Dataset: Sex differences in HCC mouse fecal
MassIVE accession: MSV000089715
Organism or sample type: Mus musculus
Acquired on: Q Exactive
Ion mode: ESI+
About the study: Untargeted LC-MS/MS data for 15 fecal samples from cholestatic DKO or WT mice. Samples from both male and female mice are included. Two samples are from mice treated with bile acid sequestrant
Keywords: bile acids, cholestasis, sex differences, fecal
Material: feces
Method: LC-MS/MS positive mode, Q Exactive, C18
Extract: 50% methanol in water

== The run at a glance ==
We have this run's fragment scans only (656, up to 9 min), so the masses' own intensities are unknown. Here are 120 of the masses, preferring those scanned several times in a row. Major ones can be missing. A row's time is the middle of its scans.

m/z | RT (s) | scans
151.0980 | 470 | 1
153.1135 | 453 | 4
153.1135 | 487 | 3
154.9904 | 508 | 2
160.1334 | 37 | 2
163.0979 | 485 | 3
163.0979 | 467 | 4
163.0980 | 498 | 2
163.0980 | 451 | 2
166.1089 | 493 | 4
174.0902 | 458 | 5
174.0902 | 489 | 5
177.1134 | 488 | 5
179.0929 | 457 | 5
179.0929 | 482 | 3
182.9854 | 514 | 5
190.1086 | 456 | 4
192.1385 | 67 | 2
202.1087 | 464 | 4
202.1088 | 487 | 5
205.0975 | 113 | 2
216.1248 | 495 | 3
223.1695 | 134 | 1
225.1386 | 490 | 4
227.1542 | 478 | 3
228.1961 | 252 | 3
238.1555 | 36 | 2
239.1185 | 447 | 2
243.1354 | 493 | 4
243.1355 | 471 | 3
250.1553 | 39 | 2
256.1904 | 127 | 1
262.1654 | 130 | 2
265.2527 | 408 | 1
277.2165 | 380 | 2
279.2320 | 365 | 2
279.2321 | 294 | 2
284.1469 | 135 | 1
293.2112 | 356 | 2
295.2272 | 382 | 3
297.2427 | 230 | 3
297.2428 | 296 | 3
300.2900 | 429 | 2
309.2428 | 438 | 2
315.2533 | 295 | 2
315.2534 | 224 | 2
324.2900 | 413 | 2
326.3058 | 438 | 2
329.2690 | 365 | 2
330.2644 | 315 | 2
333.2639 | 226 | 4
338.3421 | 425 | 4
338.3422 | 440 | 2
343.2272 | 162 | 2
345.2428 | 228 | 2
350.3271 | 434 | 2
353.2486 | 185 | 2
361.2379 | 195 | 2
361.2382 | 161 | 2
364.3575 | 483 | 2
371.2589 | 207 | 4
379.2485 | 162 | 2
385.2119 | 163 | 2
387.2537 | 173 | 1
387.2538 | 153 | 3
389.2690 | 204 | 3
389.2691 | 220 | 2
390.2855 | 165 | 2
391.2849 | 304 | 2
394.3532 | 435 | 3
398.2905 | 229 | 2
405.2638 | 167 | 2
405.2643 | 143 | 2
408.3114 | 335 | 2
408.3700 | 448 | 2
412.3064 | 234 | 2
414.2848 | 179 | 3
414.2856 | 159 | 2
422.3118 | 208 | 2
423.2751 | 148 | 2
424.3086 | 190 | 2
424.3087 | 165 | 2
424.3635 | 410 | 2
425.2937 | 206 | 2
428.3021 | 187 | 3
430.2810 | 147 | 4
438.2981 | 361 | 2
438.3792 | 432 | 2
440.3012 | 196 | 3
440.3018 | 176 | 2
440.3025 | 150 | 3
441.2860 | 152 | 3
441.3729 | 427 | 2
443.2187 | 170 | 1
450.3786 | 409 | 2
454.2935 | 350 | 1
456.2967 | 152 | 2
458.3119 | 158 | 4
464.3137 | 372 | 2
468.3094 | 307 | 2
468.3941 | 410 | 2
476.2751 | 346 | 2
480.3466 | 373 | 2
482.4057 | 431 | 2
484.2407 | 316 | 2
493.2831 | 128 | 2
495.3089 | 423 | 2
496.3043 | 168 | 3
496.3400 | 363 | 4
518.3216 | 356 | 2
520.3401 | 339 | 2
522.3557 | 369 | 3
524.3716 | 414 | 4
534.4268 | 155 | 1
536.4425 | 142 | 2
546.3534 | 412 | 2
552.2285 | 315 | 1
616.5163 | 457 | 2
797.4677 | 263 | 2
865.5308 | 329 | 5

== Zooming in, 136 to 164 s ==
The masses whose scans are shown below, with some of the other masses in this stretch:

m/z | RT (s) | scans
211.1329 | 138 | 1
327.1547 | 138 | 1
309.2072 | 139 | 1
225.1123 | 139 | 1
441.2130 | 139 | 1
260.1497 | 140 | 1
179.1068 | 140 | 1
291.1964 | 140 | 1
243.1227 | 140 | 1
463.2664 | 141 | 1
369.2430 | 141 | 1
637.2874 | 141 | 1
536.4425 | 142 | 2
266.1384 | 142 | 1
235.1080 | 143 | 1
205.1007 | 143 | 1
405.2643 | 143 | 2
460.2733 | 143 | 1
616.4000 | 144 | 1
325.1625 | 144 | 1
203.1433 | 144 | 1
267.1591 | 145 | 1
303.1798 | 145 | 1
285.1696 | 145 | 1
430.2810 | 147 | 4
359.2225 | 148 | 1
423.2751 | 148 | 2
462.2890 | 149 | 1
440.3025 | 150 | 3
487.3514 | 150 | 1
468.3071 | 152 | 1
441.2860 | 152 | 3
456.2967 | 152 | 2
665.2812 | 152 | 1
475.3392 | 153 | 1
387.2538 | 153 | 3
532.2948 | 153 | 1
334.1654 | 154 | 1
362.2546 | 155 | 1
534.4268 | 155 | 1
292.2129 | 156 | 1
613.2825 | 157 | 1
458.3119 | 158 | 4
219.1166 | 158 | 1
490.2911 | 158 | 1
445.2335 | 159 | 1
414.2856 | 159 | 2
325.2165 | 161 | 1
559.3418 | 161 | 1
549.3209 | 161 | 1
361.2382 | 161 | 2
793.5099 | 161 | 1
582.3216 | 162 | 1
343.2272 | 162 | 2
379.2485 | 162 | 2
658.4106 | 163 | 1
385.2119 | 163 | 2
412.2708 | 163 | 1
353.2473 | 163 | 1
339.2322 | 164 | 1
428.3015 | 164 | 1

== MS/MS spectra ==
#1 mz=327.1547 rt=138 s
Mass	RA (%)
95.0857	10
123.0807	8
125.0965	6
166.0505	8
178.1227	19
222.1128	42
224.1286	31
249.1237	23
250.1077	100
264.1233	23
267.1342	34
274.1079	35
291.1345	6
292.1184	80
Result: Best ion formula, uncertain: C15H23N2O6+.
Peaks: 95.0857 = C7H11+; 123.0807 = C8H11O+; 125.0965 = C8H13O+; 166.0505 = C8H8NO3+; 178.1227 = C11H16NO+; 222.1128 = C12H16NO3+; 224.1286 = C12H18NO3+; 249.1237 = C13H17N2O3+; 250.1077 = C13H16NO4+; 264.1233 = C14H18NO4+; 267.1342 = C13H19N2O4+; 274.1079 = C15H16NO4+; 291.1345 = C15H19N2O4+; 292.1184 = C15H18NO5+

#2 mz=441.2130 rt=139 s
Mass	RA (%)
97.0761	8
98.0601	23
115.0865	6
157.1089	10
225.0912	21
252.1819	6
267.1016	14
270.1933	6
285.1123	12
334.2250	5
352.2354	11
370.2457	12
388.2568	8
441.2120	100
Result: Best ion formula, uncertain: C23H29N4O5+.
Peaks: 97.0761 = C5H9N2+; 98.0601 = C5H8NO+; 115.0865 = C5H11N2O+; 157.1089 = C6H13N4O+; 225.0912 = C15H13O2+; 267.1016 = C17H15O3+; 285.1123 = C17H17O4+; 441.2120 = precursor

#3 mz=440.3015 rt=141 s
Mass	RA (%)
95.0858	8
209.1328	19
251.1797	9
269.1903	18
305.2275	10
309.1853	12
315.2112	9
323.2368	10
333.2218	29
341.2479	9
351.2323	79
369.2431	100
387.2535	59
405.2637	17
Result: Likely formula C24H38O6 ([M+NH4]+, ion C24H42NO6+). Class: Steroids and steroid derivatives.
Peaks: 95.0858 = C7H11+; 209.1328 = C16H17+; 305.2275 = C23H29+; 309.1853 = C21H25O2+; 323.2368 = C23H31O+; 341.2479 = C23H33O2+; 351.2323 = C24H31O2+; 369.2431 = C24H33O3+; 387.2535 = C24H35O4+; 405.2637 = C24H37O5+
Chance of each structure for C24H38O6 [M+NH4]+: 15% CC(CCC(=O)O)C1CCC2C3C(=O)C(O)C4CC(O)CCC4(C)C3CC(O)C12C; 11% CC(CCC(=O)O)C1CCC2C3C(O)CC4CC(O)CCC4(C)C3C(=O)C(O)C12C; 5% CC(CCC(=O)O)C1CCC2C3C(O)CC4CC(=O)C(O)CC4(C)C3CC(O)C12C; 69% not listed

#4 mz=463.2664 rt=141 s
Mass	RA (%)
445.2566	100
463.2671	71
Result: Best ion formula, uncertain: C24H40NaO7+.
Peaks: 445.2566 = C24H38NaO6+; 463.2671 = precursor

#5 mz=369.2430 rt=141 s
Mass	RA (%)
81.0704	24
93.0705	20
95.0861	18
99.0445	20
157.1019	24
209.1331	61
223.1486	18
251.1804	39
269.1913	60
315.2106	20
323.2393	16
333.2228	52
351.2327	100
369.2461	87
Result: Mass differences fit H2O to 351.2327, 2 H2O to 333.2228, 3 H2O to 315.2106. Low-mass fragments fit 157.1019 C12H13+, 99.0445 C5H7O2+, 95.0861 C7H11+, 93.0705 C7H9+, 81.0704 C6H9+. No formula scored well. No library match.

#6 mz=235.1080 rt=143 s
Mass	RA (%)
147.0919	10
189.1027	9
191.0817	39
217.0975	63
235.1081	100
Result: Tentatively 4-(2-hydroxyethyl)-6,7-dimethyl-1H-quinoxaline-2,3-dione, Cc1cc2[nH]c(=O)c(=O)n(CCO)c2cc1C (C12H14N2O3, [M+H]+).
Peaks: 147.0919 = C9H11N2+; 189.1027 = C11H13N2O+; 191.0817 = C10H11N2O2+; 217.0975 = C12H13N2O2+; 235.1081 = precursor
Chance of each structure for C12H14N2O3 [M+H]+: 56% 4-(2-hydroxyethyl)-6,7-dimethyl-1H-quinoxaline-2,3-dione, Cc1cc2[nH]c(=O)c(=O)n(CCO)c2cc1C; 44% not listed

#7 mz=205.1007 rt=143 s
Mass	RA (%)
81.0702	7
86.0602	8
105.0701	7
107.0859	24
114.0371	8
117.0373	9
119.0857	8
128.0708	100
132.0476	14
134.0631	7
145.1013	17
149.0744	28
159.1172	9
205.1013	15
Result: Likely formula C8H16N2O2S ([M+H]+, ion C8H17N2O2S+). Class: Carboxylic acids and derivatives. A better scan would help confirm this.
Peaks: 81.0702 = C6H9+; 86.0602 = C4H8NO+; 105.0701 = C8H9+; 107.0859 = C8H11+; 114.0371 = C5H8NS+; 117.0373 = C5H9OS+; 128.0708 = C6H10NO2+; 132.0476 = C5H10NOS+; 134.0631 = C5H12NOS+; 149.0744 = C5H13N2OS+; 205.1013 = precursor

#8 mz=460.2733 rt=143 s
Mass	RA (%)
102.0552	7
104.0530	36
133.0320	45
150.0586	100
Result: Tentative formulas, best first: C23H42NO6S+ 0.65. Assuming C23H42NO6S+: assigned ions: 150.0586 C5H12NO2S+, 133.0320 C5H9O2S+, 104.0530 C4H10NS+, 102.0552 C4H8NO2+. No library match.

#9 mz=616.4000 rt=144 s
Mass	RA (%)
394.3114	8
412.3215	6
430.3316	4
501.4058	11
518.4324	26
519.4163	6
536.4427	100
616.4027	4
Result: Likely formula C31H57N3O7S ([M+H]+, ion C31H58N3O7S+). Class: Steroids and steroid derivatives.
Peaks: 394.3114 = C19H44N3O3S+; 430.3316 = C27H44NO3+; 518.4324 = C31H56N3O3+; 519.4163 = C31H55N2O4+; 536.4427 = C31H58N3O4+; 616.4027 = precursor
Chance of each structure for C31H57N3O7S [M+H]+: 7% CC(CCC(=O)NCCCCNCCCN)C1CCC2C3C(O)CC4CC(OS(=O)(=O)O)CCC4(C)C3CC(O)C12C (in silico); 7% CC(CCC(=O)NCCCNCCCCN)C1CCC2C3C(O)CC4CC(OS(=O)(=O)O)CCC4(C)C3CC(O)C12C (in silico); 86% not listed

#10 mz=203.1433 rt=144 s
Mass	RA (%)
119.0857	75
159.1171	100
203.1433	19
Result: Ion formula C14H19O+; adduct and structure open.
Peaks: 119.0857 = C9H11+; 159.1171 = C12H15+; 203.1433 = precursor

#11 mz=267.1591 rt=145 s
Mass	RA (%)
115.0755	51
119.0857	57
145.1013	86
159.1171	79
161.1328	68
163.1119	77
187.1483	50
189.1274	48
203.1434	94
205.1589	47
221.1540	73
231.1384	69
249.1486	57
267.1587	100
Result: Ion formula C15H23O4+; adduct and structure open.
Peaks: 115.0755 = C6H11O2+; 119.0857 = C9H11+; 145.1013 = C11H13+; 159.1171 = C12H15+; 161.1328 = C12H17+; 163.1119 = C11H15O+; 187.1483 = C14H19+; 189.1274 = C13H17O+; 203.1434 = C14H19O+; 205.1589 = C14H21O+; 221.1540 = C14H21O2+; 231.1384 = C15H19O2+; 249.1486 = C15H21O3+; 267.1587 = precursor

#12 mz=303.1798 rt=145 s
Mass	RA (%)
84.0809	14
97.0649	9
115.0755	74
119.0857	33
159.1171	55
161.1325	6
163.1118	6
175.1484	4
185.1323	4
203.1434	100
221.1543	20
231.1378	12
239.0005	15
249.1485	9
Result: Low-mass fragments fit 163.1118 C11H15O+, 159.1171 C12H15+, 119.0857 C9H11+, 115.0755 C6H11O2+, 97.0649 C6H9O+, 84.0809 C5H10N+. No formula scored well. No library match.

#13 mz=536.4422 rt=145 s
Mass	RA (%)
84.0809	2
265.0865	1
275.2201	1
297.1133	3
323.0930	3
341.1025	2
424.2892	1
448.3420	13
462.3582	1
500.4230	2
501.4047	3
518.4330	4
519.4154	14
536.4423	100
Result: Ion formula C31H58N3O4+; adduct and structure open.
Peaks: 84.0809 = C5H10N+; 448.3420 = C27H46NO4+; 462.3582 = C28H48NO4+; 500.4230 = C31H54N3O2+; 501.4047 = C31H53N2O3+; 518.4330 = C31H56N3O3+; 519.4154 = C31H55N2O4+; 536.4423 = precursor

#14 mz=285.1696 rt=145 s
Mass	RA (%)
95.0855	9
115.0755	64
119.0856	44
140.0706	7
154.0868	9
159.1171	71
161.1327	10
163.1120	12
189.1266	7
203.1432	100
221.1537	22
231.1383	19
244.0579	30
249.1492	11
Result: Likely formula C15H24O5 ([M+H]+, ion C15H25O5+).
Peaks: 95.0855 = C7H11+; 115.0755 = C6H11O2+; 119.0856 = C9H11+; 159.1171 = C12H15+; 161.1327 = C12H17+; 163.1120 = C11H15O+; 203.1432 = C14H19O+; 221.1537 = C14H21O2+; 231.1383 = C15H19O2+; 249.1492 = C15H21O3+

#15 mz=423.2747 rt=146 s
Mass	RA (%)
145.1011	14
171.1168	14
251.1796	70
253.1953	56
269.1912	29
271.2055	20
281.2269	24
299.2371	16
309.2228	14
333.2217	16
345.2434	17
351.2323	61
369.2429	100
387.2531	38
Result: Appears at about the same time as scan 3, and together they fit one molecule, C24H38O6, as [M+NH4]+ there and [M+H]+ here. The ion is then C24H39O6+.
Peaks: 145.1011 = C11H13+; 171.1168 = C13H15+; 271.2055 = C19H27O+; 281.2269 = C21H29+; 299.2371 = C21H31O+; 309.2228 = C22H29O+; 333.2217 = C24H29O+; 345.2434 = C22H33O3+; 351.2323 = C24H31O2+; 369.2429 = C24H33O3+; 387.2531 = C24H35O4+

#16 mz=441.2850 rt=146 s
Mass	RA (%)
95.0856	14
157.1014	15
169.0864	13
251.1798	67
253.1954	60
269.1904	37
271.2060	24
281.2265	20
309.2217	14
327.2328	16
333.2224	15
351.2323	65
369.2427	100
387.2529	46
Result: Best ion formula, uncertain: C24H41O7+. This ion alone may not settle the call.
Peaks: 95.0856 = C7H11+; 157.1014 = C12H13+; 169.0864 = C9H13O3+; 281.2265 = C21H29+; 309.2217 = C22H29O+; 327.2328 = C22H31O2+; 351.2323 = C24H31O2+; 369.2427 = C24H33O3+; 387.2529 = C24H35O4+

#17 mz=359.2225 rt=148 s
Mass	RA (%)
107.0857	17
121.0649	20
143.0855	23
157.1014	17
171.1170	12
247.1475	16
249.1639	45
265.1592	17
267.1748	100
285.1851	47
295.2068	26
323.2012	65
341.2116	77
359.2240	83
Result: Ion formula C22H31O4+; adduct and structure open.
Peaks: 107.0857 = C8H11+; 121.0649 = C8H9O+; 143.0855 = C11H11+; 157.1014 = C12H13+; 171.1170 = C13H15+; 247.1475 = C19H19+; 249.1639 = C19H21+; 265.1592 = C19H21O+; 267.1748 = C19H23O+; 285.1851 = C19H25O2+; 295.2068 = C21H27O+; 323.2012 = C22H27O2+; 341.2116 = C22H29O3+; 359.2240 = precursor

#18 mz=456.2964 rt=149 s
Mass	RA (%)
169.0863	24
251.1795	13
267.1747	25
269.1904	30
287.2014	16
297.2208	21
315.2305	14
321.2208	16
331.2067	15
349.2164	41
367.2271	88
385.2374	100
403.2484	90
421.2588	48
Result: Likely formula C24H38O7 ([M+NH4]+, ion C24H42NO7+). Class: Steroids and steroid derivatives.
Peaks: 169.0863 = C9H13O3+; 297.2208 = C21H29O+; 321.2208 = C23H29O+; 367.2271 = C24H31O3+; 385.2374 = C24H33O4+; 403.2484 = C24H35O5+; 421.2588 = C24H37O6+

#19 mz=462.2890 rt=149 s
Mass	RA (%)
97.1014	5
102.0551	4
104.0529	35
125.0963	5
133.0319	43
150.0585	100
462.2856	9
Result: Best ion formula, uncertain: C23H44NO6S+.
Peaks: 97.1014 = C7H13+; 102.0551 = C4H8NO2+; 104.0529 = C4H10NS+; 125.0963 = C8H13O+; 133.0319 = C5H9O2S+; 150.0585 = C5H12NO2S+; 462.2856 = precursor

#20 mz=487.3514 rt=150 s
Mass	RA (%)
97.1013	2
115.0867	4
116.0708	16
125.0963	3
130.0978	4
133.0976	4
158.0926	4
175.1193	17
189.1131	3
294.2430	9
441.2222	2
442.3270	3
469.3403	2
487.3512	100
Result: Mass differences fit H2O to 469.3403. Low-mass fragments fit 158.0926 C6H12N3O2+, 133.0976 C5H13N2O2+, 130.0978 C5H12N3O+, 125.0963 C8H13O+, 116.0708 C5H10NO2+, 115.0867 C5H11N2O+, 97.1013 C7H13+. Tentative formulas, best first: C24H47N4O6+ 0.25. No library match.

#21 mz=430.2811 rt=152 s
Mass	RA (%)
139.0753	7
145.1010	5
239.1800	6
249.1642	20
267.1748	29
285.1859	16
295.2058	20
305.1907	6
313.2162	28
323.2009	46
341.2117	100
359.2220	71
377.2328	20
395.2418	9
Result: Likely formula C22H36O7 ([M+NH4]+, ion C22H40NO7+).
Peaks: 139.0753 = C8H11O2+; 145.1010 = C11H13+; 267.1748 = C19H23O+; 285.1859 = C19H25O2+; 295.2058 = C21H27O+; 313.2162 = C21H29O2+; 341.2117 = C22H29O3+; 359.2220 = C22H31O4+; 377.2328 = C22H33O5+; 395.2418 = C22H35O6+

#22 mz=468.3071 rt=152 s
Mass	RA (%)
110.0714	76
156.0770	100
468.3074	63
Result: Ion formula C24H42N3O6+; adduct and structure open. Class: Carboxylic acids and derivatives.
Peaks: 110.0714 = C5H8N3+; 156.0770 = C6H10N3O2+; 468.3074 = precursor

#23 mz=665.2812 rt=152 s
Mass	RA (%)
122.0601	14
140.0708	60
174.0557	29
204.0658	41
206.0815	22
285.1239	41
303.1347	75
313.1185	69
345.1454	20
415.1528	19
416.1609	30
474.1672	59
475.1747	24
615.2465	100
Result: Likely formula C34H40N4O10 ([M+H]+, ion C34H41N4O10+). Class: Tetrapyrroles and derivatives.
Peaks: 122.0601 = C7H8NO+; 140.0708 = C7H10NO2+; 174.0557 = C10H8NO2+; 204.0658 = C11H10NO3+; 206.0815 = C11H12NO3+; 285.1239 = C16H17N2O3+; 303.1347 = C16H19N2O4+; 313.1185 = C17H17N2O4+; 345.1454 = C18H21N2O5+; 416.1609 = C24H22N3O4+; 474.1672 = C26H24N3O6+; 475.1747 = C28H27O7+; 615.2465 = C33H35N4O8+

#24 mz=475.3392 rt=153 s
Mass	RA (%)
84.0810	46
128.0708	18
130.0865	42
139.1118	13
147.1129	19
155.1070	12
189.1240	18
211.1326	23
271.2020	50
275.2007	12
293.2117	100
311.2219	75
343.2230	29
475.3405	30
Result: Best ion formula, uncertain: C24H47N2O7+.
Peaks: 84.0810 = C5H10N+; 128.0708 = C6H10NO2+; 130.0865 = C6H12NO2+; 139.1118 = C9H15O+; 147.1129 = C6H15N2O2+; 155.1070 = C9H15O2+; 189.1240 = C8H17N2O3+; 211.1326 = C12H19O3+; 271.2020 = C14H27N2O3+; 311.2219 = C18H31O4+; 343.2230 = C17H31N2O5+; 475.3405 = precursor

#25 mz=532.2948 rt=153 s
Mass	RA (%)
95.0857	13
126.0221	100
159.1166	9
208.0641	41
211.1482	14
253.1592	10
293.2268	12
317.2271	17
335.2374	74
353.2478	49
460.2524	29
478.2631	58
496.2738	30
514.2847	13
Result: Likely formula C26H45NO8S ([M+H]+, ion C26H46NO8S+). Class: Steroids and steroid derivatives.
Peaks: 95.0857 = C7H11+; 126.0221 = C2H8NO3S+; 159.1166 = C12H15+; 208.0641 = C7H14NO4S+; 211.1482 = C16H19+; 253.1592 = C18H21O+; 317.2271 = C24H29+; 335.2374 = C24H31O+; 353.2478 = C24H33O2+; 460.2524 = C26H38NO4S+; 478.2631 = C26H40NO5S+; 496.2738 = C26H42NO6S+; 514.2847 = C26H44NO7S+
Chance of each structure for C26H45NO8S [M+H]+: 4% CC(CCC(=O)NCCS(=O)(=O)O)C1CCC2(O)C3C(O)CC4CC(O)CC(O)C4(C)C3CCC12C; 3% CC(CCC(=O)NCCS(=O)(=O)O)C1CCC2C3C(O)C(O)C4CC(O)CCC4(C)C3CC(O)C12C (in silico); 3% CC(CCC(=O)NCCS(=O)(=O)O)C1C(O)CC2C3C(O)C(O)C4CC(O)CCC4(C)C3CCC21C (in silico); 90% not listed

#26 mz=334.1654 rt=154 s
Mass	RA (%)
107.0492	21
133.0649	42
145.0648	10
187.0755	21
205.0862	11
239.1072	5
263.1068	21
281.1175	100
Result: Ion formula C18H24NO5+; adduct and structure open.
Peaks: 107.0492 = C7H7O+; 133.0649 = C9H9O+; 145.0648 = C10H9O+; 187.0755 = C12H11O2+; 205.0862 = C12H13O3+; 239.1072 = C16H15O2+; 263.1068 = C18H15O2+; 281.1175 = C18H17O3+

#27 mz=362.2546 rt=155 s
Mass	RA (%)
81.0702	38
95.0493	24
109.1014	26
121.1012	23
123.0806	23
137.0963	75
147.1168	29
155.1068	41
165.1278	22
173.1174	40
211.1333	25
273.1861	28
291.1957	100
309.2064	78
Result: Likely formula C18H32O6 ([M+NH4]+, ion C18H36NO6+).
Peaks: 81.0702 = C6H9+; 95.0493 = C6H7O+; 109.1014 = C8H13+; 121.1012 = C9H13+; 123.0806 = C8H11O+; 137.0963 = C9H13O+; 147.1168 = C11H15+; 155.1068 = C9H15O2+; 165.1278 = C11H17O+; 173.1174 = C9H17O3+; 273.1861 = C18H25O2+; 291.1957 = C18H27O3+; 309.2064 = C18H29O4+
Chance of each structure for C18H32O6 [M+NH4]+: 13% delta14-10-PhytoF, CCC(O)C=CC1OC(C(O)CCCCCCCC(=O)O)CC1O; 9% delta14-9-PhytoF, CCC(O)C=CC(O)C1CC(O)C(CCCCCCCC(=O)O)O1; 4% delta10-13-PhytoF, CCC1OC(C(O)C=CC(O)CCCCCCCC(=O)O)CC1O; 4% FA 18:2+4O, CCC(O)C1CC(O)C(C=CC(O)CCCCCCCC(=O)O)O1; 70% not listed

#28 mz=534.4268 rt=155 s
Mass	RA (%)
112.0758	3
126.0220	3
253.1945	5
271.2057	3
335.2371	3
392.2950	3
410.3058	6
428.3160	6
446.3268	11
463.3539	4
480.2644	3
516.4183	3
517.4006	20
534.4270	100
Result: Likely formula C31H55N3O4 ([M+H]+, ion C31H56N3O4+). Class: Steroids and steroid derivatives.
Peaks: 112.0758 = C6H10NO+; 253.1945 = C19H25+; 271.2057 = C19H27O+; 446.3268 = C27H44NO4+; 463.3539 = C27H47N2O4+; 516.4183 = C31H54N3O3+; 517.4006 = C31H53N2O4+; 534.4270 = precursor
Chance of each structure for C31H55N3O4 [M+H]+: 8% CC(CCC(=O)NCCCNCCCCN)C1CCC2C3C(=O)C(O)C4CC(O)CCC4(C)C3CCC12C (in silico); 8% CC(CCC(=O)NCCCNCCCCN)C1CCC2C3C(=O)CC4CC(O)CCC4(C)C3CC(O)C12C (in silico); 84% not listed

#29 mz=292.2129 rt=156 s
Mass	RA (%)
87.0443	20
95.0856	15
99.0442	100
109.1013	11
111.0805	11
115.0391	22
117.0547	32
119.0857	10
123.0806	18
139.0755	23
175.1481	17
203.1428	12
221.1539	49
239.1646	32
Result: Tentatively the lipid FA 14:1;O3 (C14H26O5, [M+NH4]+).
Peaks: 87.0443 = C4H7O2+; 95.0856 = C7H11+; 99.0442 = C5H7O2+; 109.1013 = C8H13+; 111.0805 = C7H11O+; 115.0391 = C5H7O3+; 117.0547 = C5H9O3+; 119.0857 = C9H11+; 123.0806 = C8H11O+; 139.0755 = C8H11O2+; 175.1481 = C13H19+; 203.1428 = C14H19O+; 221.1539 = C14H21O2+; 239.1646 = C14H23O3+

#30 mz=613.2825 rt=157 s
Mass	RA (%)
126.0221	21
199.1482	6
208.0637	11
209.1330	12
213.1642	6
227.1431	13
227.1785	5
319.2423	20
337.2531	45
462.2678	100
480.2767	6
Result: Ion formula C26H49N2O10S2+; adduct and structure open. Class: Steroids and steroid derivatives.
Peaks: 126.0221 = C2H8NO3S+; 199.1482 = C15H19+; 208.0637 = C7H14NO4S+; 213.1642 = C16H21+; 227.1431 = C16H19O+

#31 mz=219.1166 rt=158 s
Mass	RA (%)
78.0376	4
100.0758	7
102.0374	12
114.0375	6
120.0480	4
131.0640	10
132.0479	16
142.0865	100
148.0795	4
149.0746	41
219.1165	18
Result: Likely formula C9H18N2O2S ([M+H]+, ion C9H19N2O2S+). Class: Carboxylic acids and derivatives.
Peaks: 78.0376 = C2H8NS+; 100.0758 = C5H10NO+; 102.0374 = C4H8NS+; 114.0375 = C5H8NS+; 120.0480 = C4H10NOS+; 131.0640 = C5H11N2S+; 132.0479 = C5H10NOS+; 142.0865 = C7H12NO2+; 148.0795 = C6H14NOS+; 149.0746 = C5H13N2OS+; 219.1165 = precursor
Chance of each structure for C9H18N2O2S [M+H]+: 16% CC(C)C(=O)NCCC(=O)NCCS (in silico); 8% N-[3-oxo-3-(2-sulfanylethylamino)propyl]butanamide, CCCC(=O)NCCC(=O)NCCS; 76% not listed

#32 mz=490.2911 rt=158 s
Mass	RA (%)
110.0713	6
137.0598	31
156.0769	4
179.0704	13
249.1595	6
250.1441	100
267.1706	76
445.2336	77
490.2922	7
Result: Best ion formula, uncertain: C26H40N3O6+.
Peaks: 110.0713 = C5H8N3+; 137.0598 = C8H9O2+; 156.0769 = C6H10N3O2+; 179.0704 = C10H11O3+; 249.1595 = C14H21N2O2+; 250.1441 = C14H20NO3+; 267.1706 = C14H23N2O3+; 445.2336 = C24H33N2O6+; 490.2922 = precursor

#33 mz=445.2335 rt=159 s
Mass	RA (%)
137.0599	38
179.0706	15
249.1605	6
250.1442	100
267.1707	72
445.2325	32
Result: Tentatively JBIR-94, COc1cc(CCC(=O)NCCCCNC(=O)CCc2ccc(O)c(OC)c2)ccc1O (C24H32N2O6, [M+H]+). Class: Phenols.
Peaks: 137.0599 = C8H9O2+; 179.0706 = C10H11O3+; 249.1605 = C14H21N2O2+; 250.1442 = C14H20NO3+; 267.1707 = C14H23N2O3+; 445.2325 = precursor
Chance of each structure for C24H32N2O6 [M+H]+: 68% JBIR-94, COc1cc(CCC(=O)NCCCCNC(=O)CCc2ccc(O)c(OC)c2)ccc1O; 32% not listed

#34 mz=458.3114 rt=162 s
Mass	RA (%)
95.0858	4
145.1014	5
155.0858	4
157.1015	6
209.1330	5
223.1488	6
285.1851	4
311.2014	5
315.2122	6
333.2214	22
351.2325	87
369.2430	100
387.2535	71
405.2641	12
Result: Likely formula C24H40O7 ([M+NH4]+, ion C24H44NO7+). Class: Steroids and steroid derivatives.
Peaks: 95.0858 = C7H11+; 145.1014 = C11H13+; 155.0858 = C12H11+; 157.1015 = C12H13+; 209.1330 = C16H17+; 223.1488 = C17H19+; 311.2014 = C21H27O2+; 369.2430 = C24H33O3+; 387.2535 = C24H35O4+; 405.2641 = C24H37O5+
Chance of each structure for C24H40O7 [M+NH4]+: 14% CC(CCC(=O)O)C1CCC2C3C(O)CC4CC(O)CC(O)(O)C4(C)C3CC(O)C12C; 5% CC(CCC(=O)O)C1CCC2C3C(O)C(O)C4CC(O)(O)CCC4(C)C3CC(O)C12C; 5% CC(CCC(=O)O)C1CCC2C3C(O)C(O)C4CC(O)C(O)CC4(C)C3CC(O)C12C (in silico); 76% not listed

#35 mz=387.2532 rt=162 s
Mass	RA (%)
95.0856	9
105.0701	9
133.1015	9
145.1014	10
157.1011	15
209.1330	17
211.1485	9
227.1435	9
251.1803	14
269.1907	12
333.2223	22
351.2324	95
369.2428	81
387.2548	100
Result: This mass peaks at the same time as that of scan 3, and together they fit one molecule, C24H38O6, as [M+NH4]+ there and [M+H-2H2O]+ here. That would make the ion C24H35O4+.
Peaks: 95.0856 = C7H11+; 105.0701 = C8H9+; 133.1015 = C10H13+; 145.1014 = C11H13+; 157.1011 = C12H13+; 209.1330 = C16H17+; 211.1485 = C16H19+; 227.1435 = C16H19O+; 333.2223 = C24H29O+; 351.2324 = C24H31O2+; 369.2428 = C24H33O3+; 387.2548 = precursor

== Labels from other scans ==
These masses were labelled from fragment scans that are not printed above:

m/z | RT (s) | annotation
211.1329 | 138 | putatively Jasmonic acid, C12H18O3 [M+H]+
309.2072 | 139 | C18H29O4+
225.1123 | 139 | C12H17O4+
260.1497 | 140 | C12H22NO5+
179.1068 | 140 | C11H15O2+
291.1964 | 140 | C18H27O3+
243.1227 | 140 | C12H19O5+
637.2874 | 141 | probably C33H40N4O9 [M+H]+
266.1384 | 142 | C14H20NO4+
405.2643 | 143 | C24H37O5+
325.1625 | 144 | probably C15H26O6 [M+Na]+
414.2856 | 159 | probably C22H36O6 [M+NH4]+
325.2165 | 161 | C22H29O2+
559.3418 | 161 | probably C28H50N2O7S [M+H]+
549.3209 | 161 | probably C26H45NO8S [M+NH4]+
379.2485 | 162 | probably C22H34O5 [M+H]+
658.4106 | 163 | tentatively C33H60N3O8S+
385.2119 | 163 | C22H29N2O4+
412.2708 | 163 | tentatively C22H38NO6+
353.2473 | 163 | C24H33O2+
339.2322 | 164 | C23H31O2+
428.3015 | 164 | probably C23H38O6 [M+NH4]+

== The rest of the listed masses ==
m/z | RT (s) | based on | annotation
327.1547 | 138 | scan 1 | tentatively C15H23N2O6+
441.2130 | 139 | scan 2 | tentatively C23H29N4O5+
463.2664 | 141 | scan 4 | tentatively C24H40NaO7+
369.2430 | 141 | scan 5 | unknown
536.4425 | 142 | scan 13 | C31H58N3O4+
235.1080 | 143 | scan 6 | tentatively 4-(2-hydroxyethyl)-6,7-dimethyl-1H-quinoxaline-2,3-dione, C12H14N2O3 [M+H]+
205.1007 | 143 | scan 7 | probably C8H16N2O2S [M+H]+
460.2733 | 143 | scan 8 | unknown
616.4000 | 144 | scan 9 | probably C31H57N3O7S [M+H]+
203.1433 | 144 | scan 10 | C14H19O+
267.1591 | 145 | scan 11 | C15H23O4+
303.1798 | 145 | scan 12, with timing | probably [M+H]+ of the molecule that gives 325.1625 (C15H26O6)
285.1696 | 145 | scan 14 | probably C15H24O5 [M+H]+
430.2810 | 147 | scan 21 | probably C22H36O7 [M+NH4]+
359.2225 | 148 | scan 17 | C22H31O4+
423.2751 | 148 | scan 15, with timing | probably [M+H]+ of the molecule that gives 440.3025 (C24H38O6)
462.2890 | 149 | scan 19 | tentatively C23H44NO6S+
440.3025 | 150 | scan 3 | probably C24H38O6 [M+NH4]+
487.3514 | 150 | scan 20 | unknown
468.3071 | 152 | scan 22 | C24H42N3O6+
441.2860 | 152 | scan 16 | tentatively C24H41O7+
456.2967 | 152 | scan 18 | probably C24H38O7 [M+NH4]+
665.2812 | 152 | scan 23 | probably C34H40N4O10 [M+H]+
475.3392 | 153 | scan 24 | tentatively C24H47N2O7+
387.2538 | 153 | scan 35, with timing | probably [M+H-2H2O]+ of the molecule that gives 440.3025 (C24H38O6)
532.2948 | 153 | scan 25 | probably C26H45NO8S [M+H]+
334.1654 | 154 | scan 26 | C18H24NO5+
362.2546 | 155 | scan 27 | probably C18H32O6 [M+NH4]+
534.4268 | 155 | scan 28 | probably C31H55N3O4 [M+H]+
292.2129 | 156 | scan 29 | tentatively FA 14:1;O3, C14H26O5 [M+NH4]+
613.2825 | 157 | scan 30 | C26H49N2O10S2+
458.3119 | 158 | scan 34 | probably C24H40O7 [M+NH4]+
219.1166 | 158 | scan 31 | probably C9H18N2O2S [M+H]+
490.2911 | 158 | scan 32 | tentatively C26H40N3O6+
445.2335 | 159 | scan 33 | tentatively JBIR-94, C24H32N2O6 [M+H]+
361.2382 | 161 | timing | probably [M+H-H2O]+ of the molecule that gives 379.2485 (C22H34O5)
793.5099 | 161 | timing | probably [2M+H]+ of the molecule that gives 414.2856 (C22H36O6)
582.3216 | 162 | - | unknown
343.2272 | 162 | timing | probably [M+H-2H2O]+ of the molecule that gives 379.2485 (C22H34O5)

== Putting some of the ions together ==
- At 144 s, 2 masses probably come from one molecule, C15H26O6: 325.1625 [M+Na]+ and 303.1798 [M+H]+.
- At 150 s, 3 masses probably come from one molecule, C24H38O6: 440.3025 [M+NH4]+, 423.2751 [M+H]+ and 387.2538 [M+H-2H2O]+.
- At 159 s, 2 masses probably come from one molecule, C22H36O6: 414.2856 [M+NH4]+ and 793.5099 [2M+H]+.
- At 162 s, 3 masses probably come from one molecule, C22H34O5: 379.2485 [M+H]+, 361.2382 [M+H-H2O]+ and 343.2272 [M+H-2H2O]+.